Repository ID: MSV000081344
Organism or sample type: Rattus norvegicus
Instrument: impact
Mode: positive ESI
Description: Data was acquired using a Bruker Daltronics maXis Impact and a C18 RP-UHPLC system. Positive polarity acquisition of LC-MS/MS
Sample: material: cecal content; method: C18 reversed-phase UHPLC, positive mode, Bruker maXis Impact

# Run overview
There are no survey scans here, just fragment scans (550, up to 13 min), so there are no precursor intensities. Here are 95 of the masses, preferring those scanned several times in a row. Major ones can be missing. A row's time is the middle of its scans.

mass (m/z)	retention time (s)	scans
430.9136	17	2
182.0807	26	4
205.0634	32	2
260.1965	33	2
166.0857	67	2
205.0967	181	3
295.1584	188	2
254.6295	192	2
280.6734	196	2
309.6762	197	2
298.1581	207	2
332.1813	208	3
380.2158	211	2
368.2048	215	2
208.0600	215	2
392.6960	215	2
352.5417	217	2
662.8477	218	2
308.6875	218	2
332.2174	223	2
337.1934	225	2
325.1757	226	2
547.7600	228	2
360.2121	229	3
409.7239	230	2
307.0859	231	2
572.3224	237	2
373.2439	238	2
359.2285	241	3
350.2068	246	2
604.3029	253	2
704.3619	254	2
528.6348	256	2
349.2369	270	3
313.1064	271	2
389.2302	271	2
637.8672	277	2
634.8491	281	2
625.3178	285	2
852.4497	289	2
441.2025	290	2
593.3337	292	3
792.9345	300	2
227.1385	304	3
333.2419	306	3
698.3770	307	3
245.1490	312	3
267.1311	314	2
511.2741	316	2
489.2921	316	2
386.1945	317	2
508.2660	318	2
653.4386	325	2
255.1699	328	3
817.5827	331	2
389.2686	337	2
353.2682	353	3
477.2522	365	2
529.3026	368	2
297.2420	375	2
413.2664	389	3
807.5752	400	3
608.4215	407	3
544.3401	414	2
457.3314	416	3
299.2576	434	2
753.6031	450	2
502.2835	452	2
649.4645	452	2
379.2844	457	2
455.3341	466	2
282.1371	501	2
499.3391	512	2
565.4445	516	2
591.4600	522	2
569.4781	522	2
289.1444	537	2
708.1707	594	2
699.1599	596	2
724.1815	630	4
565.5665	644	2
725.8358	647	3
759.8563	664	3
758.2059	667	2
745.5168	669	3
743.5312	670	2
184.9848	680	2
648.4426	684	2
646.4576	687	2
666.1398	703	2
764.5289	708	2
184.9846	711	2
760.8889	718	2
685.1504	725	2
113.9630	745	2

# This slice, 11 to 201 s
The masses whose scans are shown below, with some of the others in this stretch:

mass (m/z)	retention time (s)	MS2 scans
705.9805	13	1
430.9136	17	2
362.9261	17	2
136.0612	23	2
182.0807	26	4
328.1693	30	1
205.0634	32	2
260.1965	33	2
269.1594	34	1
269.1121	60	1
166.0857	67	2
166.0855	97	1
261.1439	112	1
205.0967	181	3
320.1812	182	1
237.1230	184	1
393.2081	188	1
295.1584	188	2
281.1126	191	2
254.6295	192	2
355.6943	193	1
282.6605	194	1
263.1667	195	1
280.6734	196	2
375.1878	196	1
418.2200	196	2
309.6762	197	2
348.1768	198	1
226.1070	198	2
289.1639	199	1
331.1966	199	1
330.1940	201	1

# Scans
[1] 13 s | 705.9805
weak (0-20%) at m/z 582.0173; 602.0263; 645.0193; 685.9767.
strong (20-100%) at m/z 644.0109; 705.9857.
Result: Formula: undetermined. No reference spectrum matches.

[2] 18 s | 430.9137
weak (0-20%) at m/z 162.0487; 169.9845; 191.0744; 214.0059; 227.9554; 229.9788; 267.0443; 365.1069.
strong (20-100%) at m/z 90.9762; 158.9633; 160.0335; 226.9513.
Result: Reads as salt cluster ion.

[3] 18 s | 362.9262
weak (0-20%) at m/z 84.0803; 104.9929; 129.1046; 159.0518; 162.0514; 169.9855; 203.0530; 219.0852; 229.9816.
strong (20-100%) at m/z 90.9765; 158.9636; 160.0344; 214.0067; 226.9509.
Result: Reads as salt cluster ion.

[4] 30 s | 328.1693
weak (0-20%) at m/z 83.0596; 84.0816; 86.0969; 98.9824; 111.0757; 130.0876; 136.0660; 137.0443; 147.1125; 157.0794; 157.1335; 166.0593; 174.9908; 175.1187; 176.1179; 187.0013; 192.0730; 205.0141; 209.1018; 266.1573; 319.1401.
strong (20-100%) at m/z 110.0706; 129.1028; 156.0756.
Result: Small ions: 157.1335 C8H17N2O+, 156.0756 C6H10N3O2+, 147.1125 C6H15N2O2+, 110.0706 C5H8N3+, 86.0969 C5H12N+, 83.0596 C4H7N2+. Possible markers: 110.0706 (histidine immonium). Formula: undetermined. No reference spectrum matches.

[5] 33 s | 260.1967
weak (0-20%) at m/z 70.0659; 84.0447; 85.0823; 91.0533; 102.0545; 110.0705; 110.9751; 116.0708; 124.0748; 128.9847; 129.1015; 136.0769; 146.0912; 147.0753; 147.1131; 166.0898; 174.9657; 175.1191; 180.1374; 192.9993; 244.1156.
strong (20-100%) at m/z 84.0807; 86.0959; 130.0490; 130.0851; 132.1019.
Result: Ion C12H26N3O3+, likely [M+H]+ of C12H25N3O3; structure open. Likely class: Carboxylic acids and derivatives.
Candidates for C12H25N3O3 [M+H]+, with the chance of each:
  Lysyl-Isoleucine, CCC(C)C(NC(=O)C(N)CCCCN)C(=O)O: 9%
  isoleucyl-lysine, CCC(C)C(N)C(=O)NC(CCCCN)C(=O)O: 5%
  H-Lys-Leu-OH, CC(C)CC(NC(=O)C(N)CCCCN)C(=O)O: 5%
  6-amino-2-(2-aminohexanoylamino)hexanoic acid, CCCCC(N)C(=O)NC(CCCCN)C(=O)O: 3%
  other: 78%
Annotated peaks:
  84.0447: C4H6NO+
  84.0807: C5H10N+
  86.0959: C5H12N+
  91.0533: C7H7+
  102.0545: C4H8NO2+
  110.0705: C5H8N3+
  116.0708: C5H10NO2+
  124.0748: C7H10NO+
  129.1015: C6H13N2O+
  130.0490: C5H8NO3+
  130.0851: C6H12NO2+
  132.1019: C6H14NO2+
  146.0912: C5H12N3O2+
  147.0753: C5H11N2O3+
  147.1131: C6H15N2O2+
  180.1374: C11H18NO+

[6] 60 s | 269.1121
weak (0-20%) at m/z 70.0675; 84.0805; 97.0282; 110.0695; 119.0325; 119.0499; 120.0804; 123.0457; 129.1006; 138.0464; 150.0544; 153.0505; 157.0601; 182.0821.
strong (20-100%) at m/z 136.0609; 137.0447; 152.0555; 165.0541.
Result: Tentative composition C12H17N2O5+. A better scan would help confirm this.
Candidates for C12H16N2O5 [M+H]+, with the chance of each:
  Ser-Tyr, NC(CO)C(=O)NC(Cc1ccc(O)cc1)C(=O)O: 26%
  other: 74%
Annotated peaks:
  84.0805: C5H10N+
  97.0282: C5H5O2+
  119.0325: C4H7O4+
  120.0804: C8H10N+
  136.0609: C4H10NO4+
  137.0447: C4H9O5+
  150.0544: C8H8NO2+
  152.0555: C4H10NO5+
  157.0601: C6H9N2O3+
  165.0541: C9H9O3+

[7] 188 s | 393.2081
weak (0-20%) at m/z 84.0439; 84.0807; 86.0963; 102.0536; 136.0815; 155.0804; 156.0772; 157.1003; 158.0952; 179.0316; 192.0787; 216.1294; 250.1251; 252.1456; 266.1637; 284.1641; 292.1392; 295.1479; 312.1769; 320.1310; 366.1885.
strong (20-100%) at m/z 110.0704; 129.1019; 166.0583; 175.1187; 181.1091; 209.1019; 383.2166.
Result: Small ions: 158.0952 C11H12N+, 157.1003 C12H13+, 129.1019 C6H13N2O+, 110.0704 C5H8N3+, 86.0963 C5H12N+, 84.0807 C5H10N+, 84.0439 C4H6NO+. Possible markers: 110.0704 (histidine immonium), 86.0963 (leucine or isoleucine immonium). Formula: undetermined. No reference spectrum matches.

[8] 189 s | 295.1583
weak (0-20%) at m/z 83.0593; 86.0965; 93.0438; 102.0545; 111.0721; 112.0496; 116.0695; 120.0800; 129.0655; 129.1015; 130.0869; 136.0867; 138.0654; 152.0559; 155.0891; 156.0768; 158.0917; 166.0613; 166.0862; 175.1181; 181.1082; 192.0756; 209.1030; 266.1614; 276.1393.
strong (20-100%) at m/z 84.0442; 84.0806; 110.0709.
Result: Small ions: 138.0654 C6H8N3O+, 120.0800 C8H10N+, 116.0695 C5H10NO2+, 112.0496 C4H6N3O+, 110.0709 C5H8N3+, 93.0438 C5H5N2+, 86.0965 C5H12N+, 84.0806 C5H10N+, 84.0442 C4H6NO+. Possible markers: 120.0800 (phenylalanine immonium), 110.0709 (histidine immonium), 84.0806 (lysine or pipecolate immonium). Formula: undetermined. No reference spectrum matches.

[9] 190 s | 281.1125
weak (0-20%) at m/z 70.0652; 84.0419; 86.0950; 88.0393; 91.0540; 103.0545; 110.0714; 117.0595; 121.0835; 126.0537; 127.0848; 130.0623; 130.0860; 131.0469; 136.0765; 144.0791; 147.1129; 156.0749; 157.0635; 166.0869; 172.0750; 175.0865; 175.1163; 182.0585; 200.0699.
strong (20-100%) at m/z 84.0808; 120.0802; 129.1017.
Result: [M+H]+ of C13H16N2O5; probably Asp-Phe, NC(CC(=O)O)C(=O)NC(Cc1ccccc1)C(=O)O or a near isomer. Likely class: Carboxylic acids and derivatives.
Annotated peaks:
  70.0652: C4H8N+
  84.0808: C5H10N+
  88.0393: C3H6NO2+
  91.0540: C7H7+
  103.0545: C8H7+
  120.0802: C8H10N+
  126.0537: C6H8NO2+
  129.1017: C6H13N2O+
  130.0860: C6H12NO2+
  157.0635: C11H9O+
  172.0750: C11H10NO+
  175.0865: C10H11N2O+
  182.0585: C12H8NO+
  200.0699: C12H10NO2+

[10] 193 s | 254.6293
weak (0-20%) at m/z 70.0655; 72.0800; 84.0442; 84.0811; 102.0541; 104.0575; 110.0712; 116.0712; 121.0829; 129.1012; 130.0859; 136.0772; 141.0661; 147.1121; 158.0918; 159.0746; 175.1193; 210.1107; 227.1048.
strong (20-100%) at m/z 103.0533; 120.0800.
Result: Formula: undetermined. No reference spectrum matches.

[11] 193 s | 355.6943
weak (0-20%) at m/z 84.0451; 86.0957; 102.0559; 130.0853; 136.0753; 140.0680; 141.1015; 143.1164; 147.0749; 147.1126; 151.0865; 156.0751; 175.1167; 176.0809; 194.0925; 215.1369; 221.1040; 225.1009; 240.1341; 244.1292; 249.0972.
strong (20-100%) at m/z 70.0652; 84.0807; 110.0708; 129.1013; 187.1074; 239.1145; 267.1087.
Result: Small ions: 151.0865 C8H11N2O+, 147.1126 C6H15N2O2+, 136.0753 C8H10NO+, 110.0708 C5H8N3+, 86.0957 C5H12N+, 84.0807 C5H10N+, 70.0652 C4H8N+. Possible markers: 110.0708 (histidine immonium), 86.0957 (leucine or isoleucine immonium), 84.0807 (lysine or pipecolate immonium). Formula: undetermined. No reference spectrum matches.

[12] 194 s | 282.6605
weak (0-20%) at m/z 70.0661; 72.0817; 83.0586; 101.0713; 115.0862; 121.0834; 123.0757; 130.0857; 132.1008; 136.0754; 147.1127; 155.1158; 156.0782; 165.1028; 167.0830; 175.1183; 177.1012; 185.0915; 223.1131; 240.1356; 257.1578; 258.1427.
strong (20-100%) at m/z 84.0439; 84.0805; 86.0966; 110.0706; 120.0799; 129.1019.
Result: Formula: undetermined. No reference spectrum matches.

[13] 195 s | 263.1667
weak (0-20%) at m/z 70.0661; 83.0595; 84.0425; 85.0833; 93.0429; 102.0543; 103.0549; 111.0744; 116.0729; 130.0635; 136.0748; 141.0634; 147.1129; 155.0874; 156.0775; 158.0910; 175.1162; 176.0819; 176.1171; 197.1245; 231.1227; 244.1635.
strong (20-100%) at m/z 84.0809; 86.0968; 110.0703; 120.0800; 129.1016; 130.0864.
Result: Formula: undetermined. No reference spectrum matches.

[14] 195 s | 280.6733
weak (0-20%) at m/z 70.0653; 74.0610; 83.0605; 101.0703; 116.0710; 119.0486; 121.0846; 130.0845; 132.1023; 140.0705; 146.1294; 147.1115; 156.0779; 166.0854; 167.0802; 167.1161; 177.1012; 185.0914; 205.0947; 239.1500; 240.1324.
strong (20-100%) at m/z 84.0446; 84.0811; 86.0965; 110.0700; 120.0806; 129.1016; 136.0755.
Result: Small ions: 70.0653 C4H8N+. Possible markers: 70.0653 (proline immonium). Formula: undetermined. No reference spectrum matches.

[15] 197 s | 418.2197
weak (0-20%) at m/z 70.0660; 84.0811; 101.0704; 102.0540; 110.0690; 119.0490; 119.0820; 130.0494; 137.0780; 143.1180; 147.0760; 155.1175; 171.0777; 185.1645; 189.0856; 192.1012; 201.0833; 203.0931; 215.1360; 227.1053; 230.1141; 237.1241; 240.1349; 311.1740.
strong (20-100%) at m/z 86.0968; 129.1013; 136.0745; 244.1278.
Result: Small ions: 155.1175 C8H15N2O+, 147.0760 C5H11N2O3+, 143.1180 C7H15N2O+, 130.0494 C5H8NO3+, 102.0540 C4H8NO2+, 101.0704 C4H9N2O+, 86.0968 C5H12N+, 84.0811 C5H10N+. Possible markers: 86.0968 (leucine or isoleucine immonium), 84.0811 (lysine or pipecolate immonium). Formula: undetermined. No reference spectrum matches.

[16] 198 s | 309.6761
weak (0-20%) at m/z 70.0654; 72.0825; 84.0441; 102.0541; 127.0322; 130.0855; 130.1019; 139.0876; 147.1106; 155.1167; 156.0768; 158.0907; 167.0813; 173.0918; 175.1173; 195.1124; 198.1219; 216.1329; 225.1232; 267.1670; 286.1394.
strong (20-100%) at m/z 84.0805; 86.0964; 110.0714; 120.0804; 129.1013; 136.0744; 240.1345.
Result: Small ions: 102.0541 C4H8NO2+, 86.0964 C5H12N+, 84.0805 C5H10N+, 84.0441 C4H6NO+, 70.0654 C4H8N+. Possible markers: 86.0964 (leucine or isoleucine immonium), 84.0805 (lysine or pipecolate immonium). Formula: undetermined. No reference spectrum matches.

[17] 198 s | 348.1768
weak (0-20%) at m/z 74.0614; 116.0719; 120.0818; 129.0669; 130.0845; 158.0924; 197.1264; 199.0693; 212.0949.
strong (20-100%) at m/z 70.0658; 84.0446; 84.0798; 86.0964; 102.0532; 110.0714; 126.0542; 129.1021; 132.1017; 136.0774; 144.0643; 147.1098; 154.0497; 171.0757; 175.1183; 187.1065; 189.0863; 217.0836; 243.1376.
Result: Tentative composition C14H26N3O7+. A better scan would help confirm this.
Candidates for C14H25N3O7 [M+H]+, with the chance of each:
  Ser-Glu-Leu, CC(C)CC(NC(=O)C(CCC(=O)O)NC(=O)C(N)CO)C(=O)O: 13%
  Ser-Glu-Ile, CCC(C)C(NC(=O)C(CCC(=O)O)NC(=O)C(N)CO)C(=O)O: 4%
  other: 83%
Annotated peaks:
  70.0658: C4H8N+
  84.0446: C4H6NO+
  84.0798: C5H10N+
  86.0964: C5H12N+
  110.0714: C5H8N3+
  126.0542: C6H8NO2+
  129.1021: C6H13N2O+
  132.1017: C6H14NO2+
  144.0643: C6H10NO3+
  154.0497: C7H8NO3+
  158.0924: C6H12N3O2+
  171.0757: C7H11N2O3+
  187.1065: C8H15N2O3+
  189.0863: C7H13N2O4+
  217.0836: C11H11N3O2+•

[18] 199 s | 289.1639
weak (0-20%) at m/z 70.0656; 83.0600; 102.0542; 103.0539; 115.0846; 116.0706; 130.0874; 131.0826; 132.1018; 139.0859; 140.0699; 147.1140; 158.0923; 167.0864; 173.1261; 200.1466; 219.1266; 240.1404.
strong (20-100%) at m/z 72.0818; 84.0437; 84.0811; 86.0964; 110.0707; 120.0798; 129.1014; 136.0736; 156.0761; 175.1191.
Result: Small ions: 156.0761 C6H10N3O2+, 132.1018 C6H14NO2+, 120.0798 C8H10N+, 116.0706 C5H10NO2+, 110.0707 C5H8N3+, 102.0542 C4H8NO2+, 86.0964 C5H12N+, 84.0811 C5H10N+, 84.0437 C4H6NO+, 83.0600 C4H7N2+, 70.0656 C4H8N+. Possible markers: 120.0798 (phenylalanine immonium), 110.0707 (histidine immonium), 86.0964 (leucine or isoleucine immonium). Formula: undetermined. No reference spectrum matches.

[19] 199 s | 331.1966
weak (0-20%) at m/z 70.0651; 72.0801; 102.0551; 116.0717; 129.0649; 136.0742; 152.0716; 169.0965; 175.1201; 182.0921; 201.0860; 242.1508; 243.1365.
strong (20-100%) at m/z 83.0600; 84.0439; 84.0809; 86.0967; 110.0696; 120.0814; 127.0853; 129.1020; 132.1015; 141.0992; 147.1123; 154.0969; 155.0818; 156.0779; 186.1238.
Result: Small ions: 154.0969 C7H12N3O+, 147.1123 C6H15N2O2+, 132.1015 C6H14NO2+, 129.1020 C6H13N2O+, 129.0649 C5H9N2O2+, 102.0551 C4H8NO2+, 86.0967 C5H12N+, 84.0809 C5H10N+, 84.0439 C4H6NO+, 83.0600 C4H7N2+, 72.0801 C4H10N+, 70.0651 C4H8N+. Possible markers: 86.0967 (leucine or isoleucine immonium), 84.0809 (lysine or pipecolate immonium), 84.0439 (glutamate or glutamine fragment). Formula: undetermined. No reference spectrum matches.

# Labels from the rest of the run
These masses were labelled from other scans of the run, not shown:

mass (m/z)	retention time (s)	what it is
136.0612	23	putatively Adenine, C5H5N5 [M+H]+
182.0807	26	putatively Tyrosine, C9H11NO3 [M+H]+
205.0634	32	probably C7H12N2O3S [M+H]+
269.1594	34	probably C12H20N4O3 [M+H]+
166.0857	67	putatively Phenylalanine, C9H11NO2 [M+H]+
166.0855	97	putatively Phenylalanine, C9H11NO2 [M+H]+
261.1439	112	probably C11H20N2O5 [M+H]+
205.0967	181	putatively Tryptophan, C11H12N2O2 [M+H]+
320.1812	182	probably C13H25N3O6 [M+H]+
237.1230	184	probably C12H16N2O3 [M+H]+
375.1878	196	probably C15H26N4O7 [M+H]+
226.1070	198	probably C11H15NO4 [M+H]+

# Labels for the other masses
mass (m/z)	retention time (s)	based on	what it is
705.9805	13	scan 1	unassigned
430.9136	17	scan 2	probably a salt cluster ion
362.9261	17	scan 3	probably a salt cluster ion
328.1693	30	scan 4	unassigned
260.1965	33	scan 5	probably C12H25N3O3 [M+H]+
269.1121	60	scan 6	tentatively C12H17N2O5+
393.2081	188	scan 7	unassigned
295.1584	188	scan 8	unassigned
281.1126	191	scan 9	likely Asp-Phe or an isomer, C13H16N2O5 [M+H]+
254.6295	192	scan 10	unassigned
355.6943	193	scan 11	unassigned
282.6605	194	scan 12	unassigned
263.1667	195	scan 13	unassigned
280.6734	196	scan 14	unassigned
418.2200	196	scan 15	unassigned
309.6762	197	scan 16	unassigned
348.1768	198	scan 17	tentatively C14H26N3O7+
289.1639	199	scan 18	unassigned
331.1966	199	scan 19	unassigned
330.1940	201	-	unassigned